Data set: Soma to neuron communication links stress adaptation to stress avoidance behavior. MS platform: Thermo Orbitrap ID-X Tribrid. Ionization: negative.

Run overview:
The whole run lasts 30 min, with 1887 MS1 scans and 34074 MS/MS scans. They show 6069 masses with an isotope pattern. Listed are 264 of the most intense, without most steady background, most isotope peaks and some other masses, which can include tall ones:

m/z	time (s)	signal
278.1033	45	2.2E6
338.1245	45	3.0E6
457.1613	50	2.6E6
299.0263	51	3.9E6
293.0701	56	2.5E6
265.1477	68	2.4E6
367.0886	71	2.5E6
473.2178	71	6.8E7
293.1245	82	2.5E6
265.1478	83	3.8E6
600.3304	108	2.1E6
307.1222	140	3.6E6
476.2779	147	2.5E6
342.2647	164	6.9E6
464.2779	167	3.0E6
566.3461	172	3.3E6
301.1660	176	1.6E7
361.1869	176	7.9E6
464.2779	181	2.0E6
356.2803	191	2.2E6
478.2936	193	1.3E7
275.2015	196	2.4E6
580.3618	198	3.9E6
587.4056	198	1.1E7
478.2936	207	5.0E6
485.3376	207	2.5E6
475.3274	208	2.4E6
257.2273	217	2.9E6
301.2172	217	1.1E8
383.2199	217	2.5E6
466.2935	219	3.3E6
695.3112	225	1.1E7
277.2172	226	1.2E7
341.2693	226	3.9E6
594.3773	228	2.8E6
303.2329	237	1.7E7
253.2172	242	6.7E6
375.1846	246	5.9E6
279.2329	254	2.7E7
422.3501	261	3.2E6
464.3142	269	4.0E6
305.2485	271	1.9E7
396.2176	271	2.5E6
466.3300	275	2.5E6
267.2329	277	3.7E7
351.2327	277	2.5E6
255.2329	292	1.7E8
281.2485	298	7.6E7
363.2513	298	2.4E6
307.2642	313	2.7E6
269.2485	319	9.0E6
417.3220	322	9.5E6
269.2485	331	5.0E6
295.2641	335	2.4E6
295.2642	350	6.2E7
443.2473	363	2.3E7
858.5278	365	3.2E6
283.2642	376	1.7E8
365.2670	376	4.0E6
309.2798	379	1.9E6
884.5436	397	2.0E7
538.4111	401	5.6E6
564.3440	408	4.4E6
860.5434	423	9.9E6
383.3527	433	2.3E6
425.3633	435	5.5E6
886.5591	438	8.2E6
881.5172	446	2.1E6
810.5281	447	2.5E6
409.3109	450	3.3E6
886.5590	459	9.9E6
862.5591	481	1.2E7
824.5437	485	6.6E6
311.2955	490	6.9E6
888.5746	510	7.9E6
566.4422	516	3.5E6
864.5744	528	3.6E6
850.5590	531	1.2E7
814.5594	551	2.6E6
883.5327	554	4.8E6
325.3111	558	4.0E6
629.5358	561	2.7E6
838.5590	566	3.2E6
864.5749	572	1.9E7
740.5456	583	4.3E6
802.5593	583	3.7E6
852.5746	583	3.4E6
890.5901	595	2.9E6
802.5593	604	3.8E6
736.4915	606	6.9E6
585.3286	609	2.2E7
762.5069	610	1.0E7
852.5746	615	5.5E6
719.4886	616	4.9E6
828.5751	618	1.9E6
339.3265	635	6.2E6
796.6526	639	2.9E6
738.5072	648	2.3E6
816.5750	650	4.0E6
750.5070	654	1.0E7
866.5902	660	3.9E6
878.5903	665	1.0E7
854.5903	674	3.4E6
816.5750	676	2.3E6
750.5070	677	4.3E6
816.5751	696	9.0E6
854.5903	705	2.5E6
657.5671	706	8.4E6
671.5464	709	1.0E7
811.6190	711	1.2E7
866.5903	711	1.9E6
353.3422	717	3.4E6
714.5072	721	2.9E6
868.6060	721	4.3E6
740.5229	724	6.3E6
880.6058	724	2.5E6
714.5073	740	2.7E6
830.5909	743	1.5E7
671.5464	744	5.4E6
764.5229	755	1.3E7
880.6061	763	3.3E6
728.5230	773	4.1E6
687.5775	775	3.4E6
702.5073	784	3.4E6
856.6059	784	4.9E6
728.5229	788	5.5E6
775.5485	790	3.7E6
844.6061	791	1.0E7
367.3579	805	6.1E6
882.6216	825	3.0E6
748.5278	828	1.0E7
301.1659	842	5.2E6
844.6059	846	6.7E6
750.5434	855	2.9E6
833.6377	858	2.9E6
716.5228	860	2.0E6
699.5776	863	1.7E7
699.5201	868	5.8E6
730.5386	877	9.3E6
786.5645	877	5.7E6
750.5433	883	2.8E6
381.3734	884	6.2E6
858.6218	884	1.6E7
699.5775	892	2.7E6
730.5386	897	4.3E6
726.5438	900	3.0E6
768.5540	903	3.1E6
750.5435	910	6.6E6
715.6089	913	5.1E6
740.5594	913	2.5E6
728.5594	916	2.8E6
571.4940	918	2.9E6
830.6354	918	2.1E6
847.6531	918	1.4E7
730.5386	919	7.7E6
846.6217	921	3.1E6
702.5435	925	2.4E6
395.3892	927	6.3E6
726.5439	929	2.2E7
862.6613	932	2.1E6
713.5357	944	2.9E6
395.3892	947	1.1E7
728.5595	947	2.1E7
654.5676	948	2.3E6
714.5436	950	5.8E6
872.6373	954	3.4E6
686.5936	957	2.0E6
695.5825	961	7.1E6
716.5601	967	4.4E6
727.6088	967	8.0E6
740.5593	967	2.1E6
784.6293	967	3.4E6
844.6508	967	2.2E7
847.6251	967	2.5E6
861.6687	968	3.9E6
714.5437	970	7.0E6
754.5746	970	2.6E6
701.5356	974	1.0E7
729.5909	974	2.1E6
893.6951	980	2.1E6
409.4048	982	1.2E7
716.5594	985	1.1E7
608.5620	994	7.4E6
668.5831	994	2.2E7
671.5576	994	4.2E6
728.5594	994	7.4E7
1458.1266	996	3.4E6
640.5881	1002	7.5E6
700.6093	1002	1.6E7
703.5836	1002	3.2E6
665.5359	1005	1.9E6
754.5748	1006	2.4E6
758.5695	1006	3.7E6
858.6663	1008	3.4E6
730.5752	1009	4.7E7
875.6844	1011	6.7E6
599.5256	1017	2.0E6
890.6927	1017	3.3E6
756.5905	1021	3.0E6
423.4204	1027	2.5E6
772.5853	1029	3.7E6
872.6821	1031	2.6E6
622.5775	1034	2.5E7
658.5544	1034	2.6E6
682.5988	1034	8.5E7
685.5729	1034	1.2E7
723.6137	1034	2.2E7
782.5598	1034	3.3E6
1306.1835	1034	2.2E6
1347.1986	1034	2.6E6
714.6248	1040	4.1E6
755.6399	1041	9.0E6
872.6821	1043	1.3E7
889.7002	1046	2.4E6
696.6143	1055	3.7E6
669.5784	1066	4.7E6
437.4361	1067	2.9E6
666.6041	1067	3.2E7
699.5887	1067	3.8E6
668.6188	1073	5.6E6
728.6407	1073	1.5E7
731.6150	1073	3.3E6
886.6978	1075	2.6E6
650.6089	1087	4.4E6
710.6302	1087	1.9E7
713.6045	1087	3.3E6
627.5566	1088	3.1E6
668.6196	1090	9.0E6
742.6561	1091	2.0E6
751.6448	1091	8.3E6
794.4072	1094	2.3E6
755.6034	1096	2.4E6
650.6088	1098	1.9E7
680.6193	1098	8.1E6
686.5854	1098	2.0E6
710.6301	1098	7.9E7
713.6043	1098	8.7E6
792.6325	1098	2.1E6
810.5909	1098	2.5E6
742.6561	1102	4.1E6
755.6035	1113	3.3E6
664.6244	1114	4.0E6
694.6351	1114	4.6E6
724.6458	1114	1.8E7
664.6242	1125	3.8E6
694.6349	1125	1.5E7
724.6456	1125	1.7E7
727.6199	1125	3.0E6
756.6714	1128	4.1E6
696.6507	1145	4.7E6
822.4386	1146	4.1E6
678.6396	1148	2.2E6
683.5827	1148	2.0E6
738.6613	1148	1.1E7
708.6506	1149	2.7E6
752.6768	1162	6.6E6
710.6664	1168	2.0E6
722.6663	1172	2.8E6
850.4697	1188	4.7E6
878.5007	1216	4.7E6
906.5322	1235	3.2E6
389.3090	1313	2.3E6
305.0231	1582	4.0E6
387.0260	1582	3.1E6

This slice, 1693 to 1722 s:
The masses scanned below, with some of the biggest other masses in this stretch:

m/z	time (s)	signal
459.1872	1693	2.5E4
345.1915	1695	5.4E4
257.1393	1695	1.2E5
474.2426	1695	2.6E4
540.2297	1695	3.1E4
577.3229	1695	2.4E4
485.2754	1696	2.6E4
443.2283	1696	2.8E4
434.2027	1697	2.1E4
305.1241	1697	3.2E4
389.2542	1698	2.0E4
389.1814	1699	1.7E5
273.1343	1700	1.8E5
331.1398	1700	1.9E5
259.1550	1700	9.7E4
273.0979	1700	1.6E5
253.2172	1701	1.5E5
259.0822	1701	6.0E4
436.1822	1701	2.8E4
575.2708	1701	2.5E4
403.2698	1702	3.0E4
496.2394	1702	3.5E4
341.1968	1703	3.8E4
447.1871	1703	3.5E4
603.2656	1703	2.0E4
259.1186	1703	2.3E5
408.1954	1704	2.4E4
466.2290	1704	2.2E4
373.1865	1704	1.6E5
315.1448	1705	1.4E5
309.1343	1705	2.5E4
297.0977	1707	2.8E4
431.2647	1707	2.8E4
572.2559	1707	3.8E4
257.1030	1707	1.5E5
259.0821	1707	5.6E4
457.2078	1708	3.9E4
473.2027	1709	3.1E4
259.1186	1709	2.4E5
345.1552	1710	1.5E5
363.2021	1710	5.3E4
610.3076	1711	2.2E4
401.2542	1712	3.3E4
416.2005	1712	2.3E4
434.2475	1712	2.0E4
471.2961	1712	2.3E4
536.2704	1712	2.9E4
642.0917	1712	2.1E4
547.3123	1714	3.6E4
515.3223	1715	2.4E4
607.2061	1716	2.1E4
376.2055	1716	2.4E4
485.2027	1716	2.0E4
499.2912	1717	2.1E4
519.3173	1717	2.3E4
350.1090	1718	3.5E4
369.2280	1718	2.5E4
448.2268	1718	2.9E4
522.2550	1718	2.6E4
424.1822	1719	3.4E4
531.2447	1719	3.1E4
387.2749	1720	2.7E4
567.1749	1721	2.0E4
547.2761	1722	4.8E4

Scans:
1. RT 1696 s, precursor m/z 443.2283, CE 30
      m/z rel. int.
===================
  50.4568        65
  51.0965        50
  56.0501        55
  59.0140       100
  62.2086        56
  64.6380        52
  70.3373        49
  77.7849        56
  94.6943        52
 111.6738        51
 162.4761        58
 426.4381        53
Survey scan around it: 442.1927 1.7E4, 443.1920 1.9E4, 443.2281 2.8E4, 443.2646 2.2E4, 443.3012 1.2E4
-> Tentative composition C22H35O9-. This ion alone may not settle the call. Much of the strong signal is not assigned to this ion. The spectrum may be mixed.

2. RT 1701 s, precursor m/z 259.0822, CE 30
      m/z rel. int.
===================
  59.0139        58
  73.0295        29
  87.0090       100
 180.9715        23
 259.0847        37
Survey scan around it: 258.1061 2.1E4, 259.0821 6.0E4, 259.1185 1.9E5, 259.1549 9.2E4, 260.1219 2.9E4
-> Tentative composition C11H15O7-. The spectrum may be mixed.
Annotated peaks: 59.0139: C2H3O2-; 73.0295: C3H5O2-; 87.0090: C3H3O3-; 259.0847: C11H15O7- precursor
Chance of each structure for C11H16O7 [M-H]-: 6-[hydroxy(2H-pyran-2-yl)methyl]oxane-2,3,4,5-tetrol, OC1OC(C(O)C2C=CC=CO2)C(O)C(O)C1O, p=0.18; CC(=O)C1(O)OC(C)C(O)(C(C)=O)C1(O)C(C)=O, p=0.07; CC(=O)OC1C(C)OC(O)(C(C)=O)C1(O)C(C)=O, p=0.05; something else, p=0.70

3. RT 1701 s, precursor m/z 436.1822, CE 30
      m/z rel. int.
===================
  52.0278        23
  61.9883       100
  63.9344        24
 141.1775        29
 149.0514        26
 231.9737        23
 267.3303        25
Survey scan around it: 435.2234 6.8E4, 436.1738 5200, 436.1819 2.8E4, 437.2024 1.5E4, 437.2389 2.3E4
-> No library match. Candidate ion formulas, none certain: C18H30NO11- 0.22. The spectrum may be mixed.

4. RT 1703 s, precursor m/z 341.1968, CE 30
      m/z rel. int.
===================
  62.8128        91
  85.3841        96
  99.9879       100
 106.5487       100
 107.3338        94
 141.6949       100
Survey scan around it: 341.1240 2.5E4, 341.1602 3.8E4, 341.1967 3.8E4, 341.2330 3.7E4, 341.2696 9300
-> Tentative composition C18H29O6-. A better scan would help confirm this. Much of the strong signal is not assigned to this ion. The spectrum may be mixed.

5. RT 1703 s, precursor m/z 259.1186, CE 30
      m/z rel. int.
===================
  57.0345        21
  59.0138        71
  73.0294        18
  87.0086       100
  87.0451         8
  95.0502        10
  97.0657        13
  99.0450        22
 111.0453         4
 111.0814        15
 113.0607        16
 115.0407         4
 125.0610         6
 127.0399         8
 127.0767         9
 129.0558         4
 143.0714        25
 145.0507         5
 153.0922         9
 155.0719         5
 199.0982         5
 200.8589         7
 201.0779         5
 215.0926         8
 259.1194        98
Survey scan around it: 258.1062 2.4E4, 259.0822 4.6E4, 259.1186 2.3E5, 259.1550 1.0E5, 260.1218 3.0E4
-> The ion is C12H19O6-.
Annotated peaks: 57.0345: C3H5O-; 59.0138: C2H3O2-; 73.0294: C3H5O2-; 87.0086: C3H3O3-; 87.0451: C4H7O2-; 95.0502: C6H7O-; 97.0657: C6H9O-; 99.0450: C5H7O2-; 111.0453: C6H7O2-; 111.0814: C7H11O-; 113.0607: C6H9O2-; 115.0407: C5H7O3-; 125.0610: C7H9O2-; 127.0399: C6H7O3-; 127.0767: C7H11O2-; 129.0558: C6H9O3-; 143.0714: C7H11O3-; 145.0507: C6H9O4-; 153.0922: C9H13O2-; 155.0719: C8H11O3-; 199.0982: C10H15O4- (C2H4O2 lost); 215.0926: C10H15O5- (C2H4O lost); 259.1194: C12H19O6- precursor

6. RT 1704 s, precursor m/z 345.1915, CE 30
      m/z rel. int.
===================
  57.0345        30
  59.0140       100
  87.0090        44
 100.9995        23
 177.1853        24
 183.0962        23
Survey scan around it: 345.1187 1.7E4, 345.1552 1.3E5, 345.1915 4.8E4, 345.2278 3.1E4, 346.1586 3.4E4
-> The ion is C17H29O7-.
Annotated peaks: 57.0345: C3H5O-; 59.0140: C2H3O2-; 87.0090: C3H3O3-

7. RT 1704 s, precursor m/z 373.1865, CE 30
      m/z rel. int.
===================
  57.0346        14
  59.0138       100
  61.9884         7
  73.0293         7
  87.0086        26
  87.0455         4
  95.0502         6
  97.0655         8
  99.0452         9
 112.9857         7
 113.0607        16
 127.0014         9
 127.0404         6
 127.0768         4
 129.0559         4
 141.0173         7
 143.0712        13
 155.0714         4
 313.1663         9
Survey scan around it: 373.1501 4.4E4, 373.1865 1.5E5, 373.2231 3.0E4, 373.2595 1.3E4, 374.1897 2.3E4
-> The ion is C18H29O8-.
Annotated peaks: 57.0346: C3H5O-; 59.0138: C2H3O2-; 73.0293: C3H5O2-; 87.0086: C3H3O3-; 87.0455: C4H7O2-; 95.0502: C6H7O-; 97.0655: C6H9O-; 99.0452: C5H7O2-; 113.0607: C6H9O2-; 127.0404: C6H7O3-; 127.0768: C7H11O2-; 129.0559: C6H9O3-; 143.0712: C7H11O3-; 155.0714: C8H11O3-; 313.1663: C16H25O6- (C2H4O2 lost)

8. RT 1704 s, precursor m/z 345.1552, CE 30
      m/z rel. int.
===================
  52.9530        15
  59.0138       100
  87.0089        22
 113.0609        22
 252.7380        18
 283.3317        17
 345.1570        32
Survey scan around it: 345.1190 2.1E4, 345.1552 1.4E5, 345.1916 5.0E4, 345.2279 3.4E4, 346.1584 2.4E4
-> The ion is C16H25O8-.
Annotated peaks: 59.0138: C2H3O2-; 87.0089: C3H3O3-; 113.0609: C6H9O2-; 345.1570: C16H25O8- precursor

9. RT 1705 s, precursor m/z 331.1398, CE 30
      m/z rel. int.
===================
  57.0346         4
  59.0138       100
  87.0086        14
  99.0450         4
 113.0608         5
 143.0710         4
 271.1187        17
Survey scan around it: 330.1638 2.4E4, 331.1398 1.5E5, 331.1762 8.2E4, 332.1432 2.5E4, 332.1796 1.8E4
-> The ion is C15H23O8-.
Annotated peaks: 57.0346: C3H5O-; 59.0138: C2H3O2-; 87.0086: C3H3O3-; 99.0450: C5H7O2-; 113.0608: C6H9O2-; 143.0710: C7H11O3-; 271.1187: C13H19O6- (C2H4O2 lost)

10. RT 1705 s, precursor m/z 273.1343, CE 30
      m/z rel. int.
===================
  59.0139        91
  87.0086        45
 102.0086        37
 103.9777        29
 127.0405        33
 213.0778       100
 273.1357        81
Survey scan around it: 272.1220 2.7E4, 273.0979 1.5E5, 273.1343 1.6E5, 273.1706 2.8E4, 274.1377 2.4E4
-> The ion is C13H21O6-.
Annotated peaks: 59.0139: C2H3O2-; 87.0086: C3H3O3-; 127.0405: C6H7O3-; 213.0778: C10H13O5- (C3H8O lost); 273.1357: C13H21O6- precursor

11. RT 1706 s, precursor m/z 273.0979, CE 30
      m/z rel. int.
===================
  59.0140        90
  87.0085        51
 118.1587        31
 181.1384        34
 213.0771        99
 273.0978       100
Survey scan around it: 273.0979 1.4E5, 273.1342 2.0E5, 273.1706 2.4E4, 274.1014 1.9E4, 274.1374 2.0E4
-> The ion is C12H17O7-.
Annotated peaks: 59.0140: C2H3O2-; 87.0085: C3H3O3-; 213.0771: C10H13O5- (C2H4O2 lost); 273.0978: C12H17O7- precursor

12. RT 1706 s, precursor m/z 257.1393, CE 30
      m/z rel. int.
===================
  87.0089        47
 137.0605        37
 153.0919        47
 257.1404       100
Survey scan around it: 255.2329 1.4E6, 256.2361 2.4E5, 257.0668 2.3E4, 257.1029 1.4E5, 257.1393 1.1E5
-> The ion is C13H21O5-.
Annotated peaks: 87.0089: C3H3O3-; 137.0605: C8H9O2-; 153.0919: C9H13O2-; 257.1404: C13H21O5- precursor

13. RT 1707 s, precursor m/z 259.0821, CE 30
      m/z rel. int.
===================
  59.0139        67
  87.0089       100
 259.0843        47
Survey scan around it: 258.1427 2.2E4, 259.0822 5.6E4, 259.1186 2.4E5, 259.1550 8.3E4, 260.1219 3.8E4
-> The ion is C11H15O7-.
Annotated peaks: 59.0139: C2H3O2-; 87.0089: C3H3O3-; 259.0843: C11H15O7- precursor

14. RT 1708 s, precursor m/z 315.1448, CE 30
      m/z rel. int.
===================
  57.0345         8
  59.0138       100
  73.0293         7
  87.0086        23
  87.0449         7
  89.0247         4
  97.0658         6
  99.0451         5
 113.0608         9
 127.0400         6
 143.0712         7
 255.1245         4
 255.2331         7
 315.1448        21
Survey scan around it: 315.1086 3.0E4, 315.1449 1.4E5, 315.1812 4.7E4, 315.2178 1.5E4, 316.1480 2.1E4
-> Tentative composition C15H23O7-.
Annotated peaks: 57.0345: C3H5O-; 59.0138: C2H3O2-; 73.0293: C3H5O2-; 87.0086: C3H3O3-; 87.0449: C4H7O2-; 89.0247: C3H5O3-; 97.0658: C6H9O-; 99.0451: C5H7O2-; 113.0608: C6H9O2-; 127.0400: C6H7O3-; 143.0712: C7H11O3-; 255.1245: C13H19O5- (C2H4O2 lost); 315.1448: C15H23O7- precursor

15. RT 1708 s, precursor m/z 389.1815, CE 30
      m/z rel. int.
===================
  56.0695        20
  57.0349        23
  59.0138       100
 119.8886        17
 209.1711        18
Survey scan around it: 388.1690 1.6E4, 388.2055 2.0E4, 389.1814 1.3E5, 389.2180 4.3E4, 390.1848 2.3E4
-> The ion is C18H29O9-.
Annotated peaks: 57.0349: C3H5O-; 59.0138: C2H3O2-

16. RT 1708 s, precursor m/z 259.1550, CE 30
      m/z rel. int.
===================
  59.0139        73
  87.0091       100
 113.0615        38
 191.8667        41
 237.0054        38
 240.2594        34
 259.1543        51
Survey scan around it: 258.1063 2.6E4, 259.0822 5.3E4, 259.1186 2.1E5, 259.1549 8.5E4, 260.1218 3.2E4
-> The ion is C13H23O5-.
Annotated peaks: 59.0139: C2H3O2-; 87.0091: C3H3O3-; 113.0615: C6H9O2-; 259.1543: C13H23O5- precursor

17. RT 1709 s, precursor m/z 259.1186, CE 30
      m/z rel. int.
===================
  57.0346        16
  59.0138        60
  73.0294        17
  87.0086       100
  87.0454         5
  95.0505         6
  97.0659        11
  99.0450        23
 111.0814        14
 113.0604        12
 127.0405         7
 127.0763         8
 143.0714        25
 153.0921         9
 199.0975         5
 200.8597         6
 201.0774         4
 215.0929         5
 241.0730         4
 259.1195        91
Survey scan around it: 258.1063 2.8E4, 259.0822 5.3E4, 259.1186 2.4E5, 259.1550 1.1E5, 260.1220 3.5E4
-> The ion is C12H19O6-.
Annotated peaks: 57.0346: C3H5O-; 59.0138: C2H3O2-; 73.0294: C3H5O2-; 87.0086: C3H3O3-; 87.0454: C4H7O2-; 95.0505: C6H7O-; 97.0659: C6H9O-; 99.0450: C5H7O2-; 111.0814: C7H11O-; 113.0604: C6H9O2-; 127.0405: C6H7O3-; 127.0763: C7H11O2-; 143.0714: C7H11O3-; 153.0921: C9H13O2-; 199.0975: C10H15O4- (C2H4O2 lost); 201.0774: C9H13O5- (C3H6O lost); 215.0929: C10H15O5- (C2H4O lost); 259.1195: C12H19O6- precursor

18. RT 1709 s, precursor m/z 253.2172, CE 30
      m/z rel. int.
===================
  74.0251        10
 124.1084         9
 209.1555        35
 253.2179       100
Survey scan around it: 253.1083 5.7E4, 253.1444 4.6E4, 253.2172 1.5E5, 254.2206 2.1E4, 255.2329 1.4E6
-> The ion is C16H29O2-.
Annotated peaks: 209.1555: C13H21O2- (C3H8 lost); 253.2179: C16H29O2- precursor

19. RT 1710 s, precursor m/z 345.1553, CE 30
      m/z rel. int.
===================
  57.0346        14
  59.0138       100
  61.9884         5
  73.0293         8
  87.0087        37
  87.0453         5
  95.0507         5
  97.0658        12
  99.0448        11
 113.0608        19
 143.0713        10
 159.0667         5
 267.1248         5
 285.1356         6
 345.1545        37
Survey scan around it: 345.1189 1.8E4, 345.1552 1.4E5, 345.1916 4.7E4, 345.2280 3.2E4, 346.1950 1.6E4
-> The ion is C16H25O8-.
Annotated peaks: 57.0346: C3H5O-; 59.0138: C2H3O2-; 73.0293: C3H5O2-; 87.0087: C3H3O3-; 87.0453: C4H7O2-; 95.0507: C6H7O-; 97.0658: C6H9O-; 99.0448: C5H7O2-; 113.0608: C6H9O2-; 143.0713: C7H11O3-; 159.0667: C7H11O4-; 345.1545: C16H25O8- precursor

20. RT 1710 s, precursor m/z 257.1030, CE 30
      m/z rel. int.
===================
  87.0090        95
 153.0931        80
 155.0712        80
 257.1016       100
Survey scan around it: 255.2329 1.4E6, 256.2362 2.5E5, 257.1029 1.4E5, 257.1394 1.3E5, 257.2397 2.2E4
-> The ion is C12H17O6-.
Annotated peaks: 87.0090: C3H3O3-; 155.0712: C8H11O3-; 257.1016: C12H17O6- precursor

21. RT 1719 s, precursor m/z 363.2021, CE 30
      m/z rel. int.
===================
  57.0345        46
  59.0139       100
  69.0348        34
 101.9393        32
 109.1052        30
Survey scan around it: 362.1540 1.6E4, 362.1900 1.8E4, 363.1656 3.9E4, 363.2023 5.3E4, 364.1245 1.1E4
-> The ion is C17H31O8-.
Annotated peaks: 57.0345: C3H5O-; 59.0139: C2H3O2-; 69.0348: C4H5O-

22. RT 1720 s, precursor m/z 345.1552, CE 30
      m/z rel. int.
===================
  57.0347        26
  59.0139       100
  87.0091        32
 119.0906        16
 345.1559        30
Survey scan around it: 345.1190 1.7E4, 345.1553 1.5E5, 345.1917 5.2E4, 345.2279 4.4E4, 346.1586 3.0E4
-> The ion is C16H25O8-.
Annotated peaks: 57.0347: C3H5O-; 59.0139: C2H3O2-; 87.0091: C3H3O3-; 345.1559: C16H25O8- precursor

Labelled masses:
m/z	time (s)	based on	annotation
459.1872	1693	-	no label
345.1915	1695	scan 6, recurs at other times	C17H29O7- (perhaps background, or a peak's tail)
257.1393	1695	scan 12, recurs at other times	C13H21O5- (perhaps background, or a peak's tail)
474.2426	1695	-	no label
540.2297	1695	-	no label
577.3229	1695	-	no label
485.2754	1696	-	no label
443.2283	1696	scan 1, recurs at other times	tentatively C22H35O9- (the spectrum may be mixed) (perhaps background, or a peak's tail)
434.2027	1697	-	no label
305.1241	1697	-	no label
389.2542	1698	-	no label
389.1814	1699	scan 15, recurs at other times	C18H29O9- (perhaps background, or a peak's tail)
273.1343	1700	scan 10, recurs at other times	C13H21O6- (perhaps background, or a peak's tail)
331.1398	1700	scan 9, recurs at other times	C15H23O8- (perhaps background, or a peak's tail)
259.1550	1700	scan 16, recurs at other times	C13H23O5- (perhaps background, or a peak's tail)
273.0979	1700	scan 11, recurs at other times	C12H17O7- (perhaps background, or a peak's tail)
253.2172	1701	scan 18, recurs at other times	C16H29O2- (perhaps background, or a peak's tail)
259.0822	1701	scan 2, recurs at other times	tentatively C11H15O7- (the spectrum may be mixed) (perhaps background, or a peak's tail)
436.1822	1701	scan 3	no label
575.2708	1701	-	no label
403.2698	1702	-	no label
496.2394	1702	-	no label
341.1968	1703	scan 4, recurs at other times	tentatively C18H29O6- (the spectrum may be mixed) (perhaps background, or a peak's tail)
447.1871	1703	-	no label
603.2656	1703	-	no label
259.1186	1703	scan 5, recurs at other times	C12H19O6- (perhaps background, or a peak's tail)
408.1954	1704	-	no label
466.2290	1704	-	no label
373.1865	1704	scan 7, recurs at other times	C18H29O8- (perhaps background, or a peak's tail)
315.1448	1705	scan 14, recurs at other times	tentatively C15H23O7- (perhaps background, or a peak's tail)
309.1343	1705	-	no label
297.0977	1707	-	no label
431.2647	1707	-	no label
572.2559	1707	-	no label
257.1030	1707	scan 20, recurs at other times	C12H17O6- (perhaps background, or a peak's tail)
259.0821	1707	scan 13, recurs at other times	C11H15O7- (perhaps background, or a peak's tail)
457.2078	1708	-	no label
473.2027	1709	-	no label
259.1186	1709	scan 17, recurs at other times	C12H19O6- (perhaps background, or a peak's tail)
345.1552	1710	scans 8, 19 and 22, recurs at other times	C16H25O8- (perhaps background, or a peak's tail)
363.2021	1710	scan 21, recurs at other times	C17H31O8- (perhaps background, or a peak's tail)
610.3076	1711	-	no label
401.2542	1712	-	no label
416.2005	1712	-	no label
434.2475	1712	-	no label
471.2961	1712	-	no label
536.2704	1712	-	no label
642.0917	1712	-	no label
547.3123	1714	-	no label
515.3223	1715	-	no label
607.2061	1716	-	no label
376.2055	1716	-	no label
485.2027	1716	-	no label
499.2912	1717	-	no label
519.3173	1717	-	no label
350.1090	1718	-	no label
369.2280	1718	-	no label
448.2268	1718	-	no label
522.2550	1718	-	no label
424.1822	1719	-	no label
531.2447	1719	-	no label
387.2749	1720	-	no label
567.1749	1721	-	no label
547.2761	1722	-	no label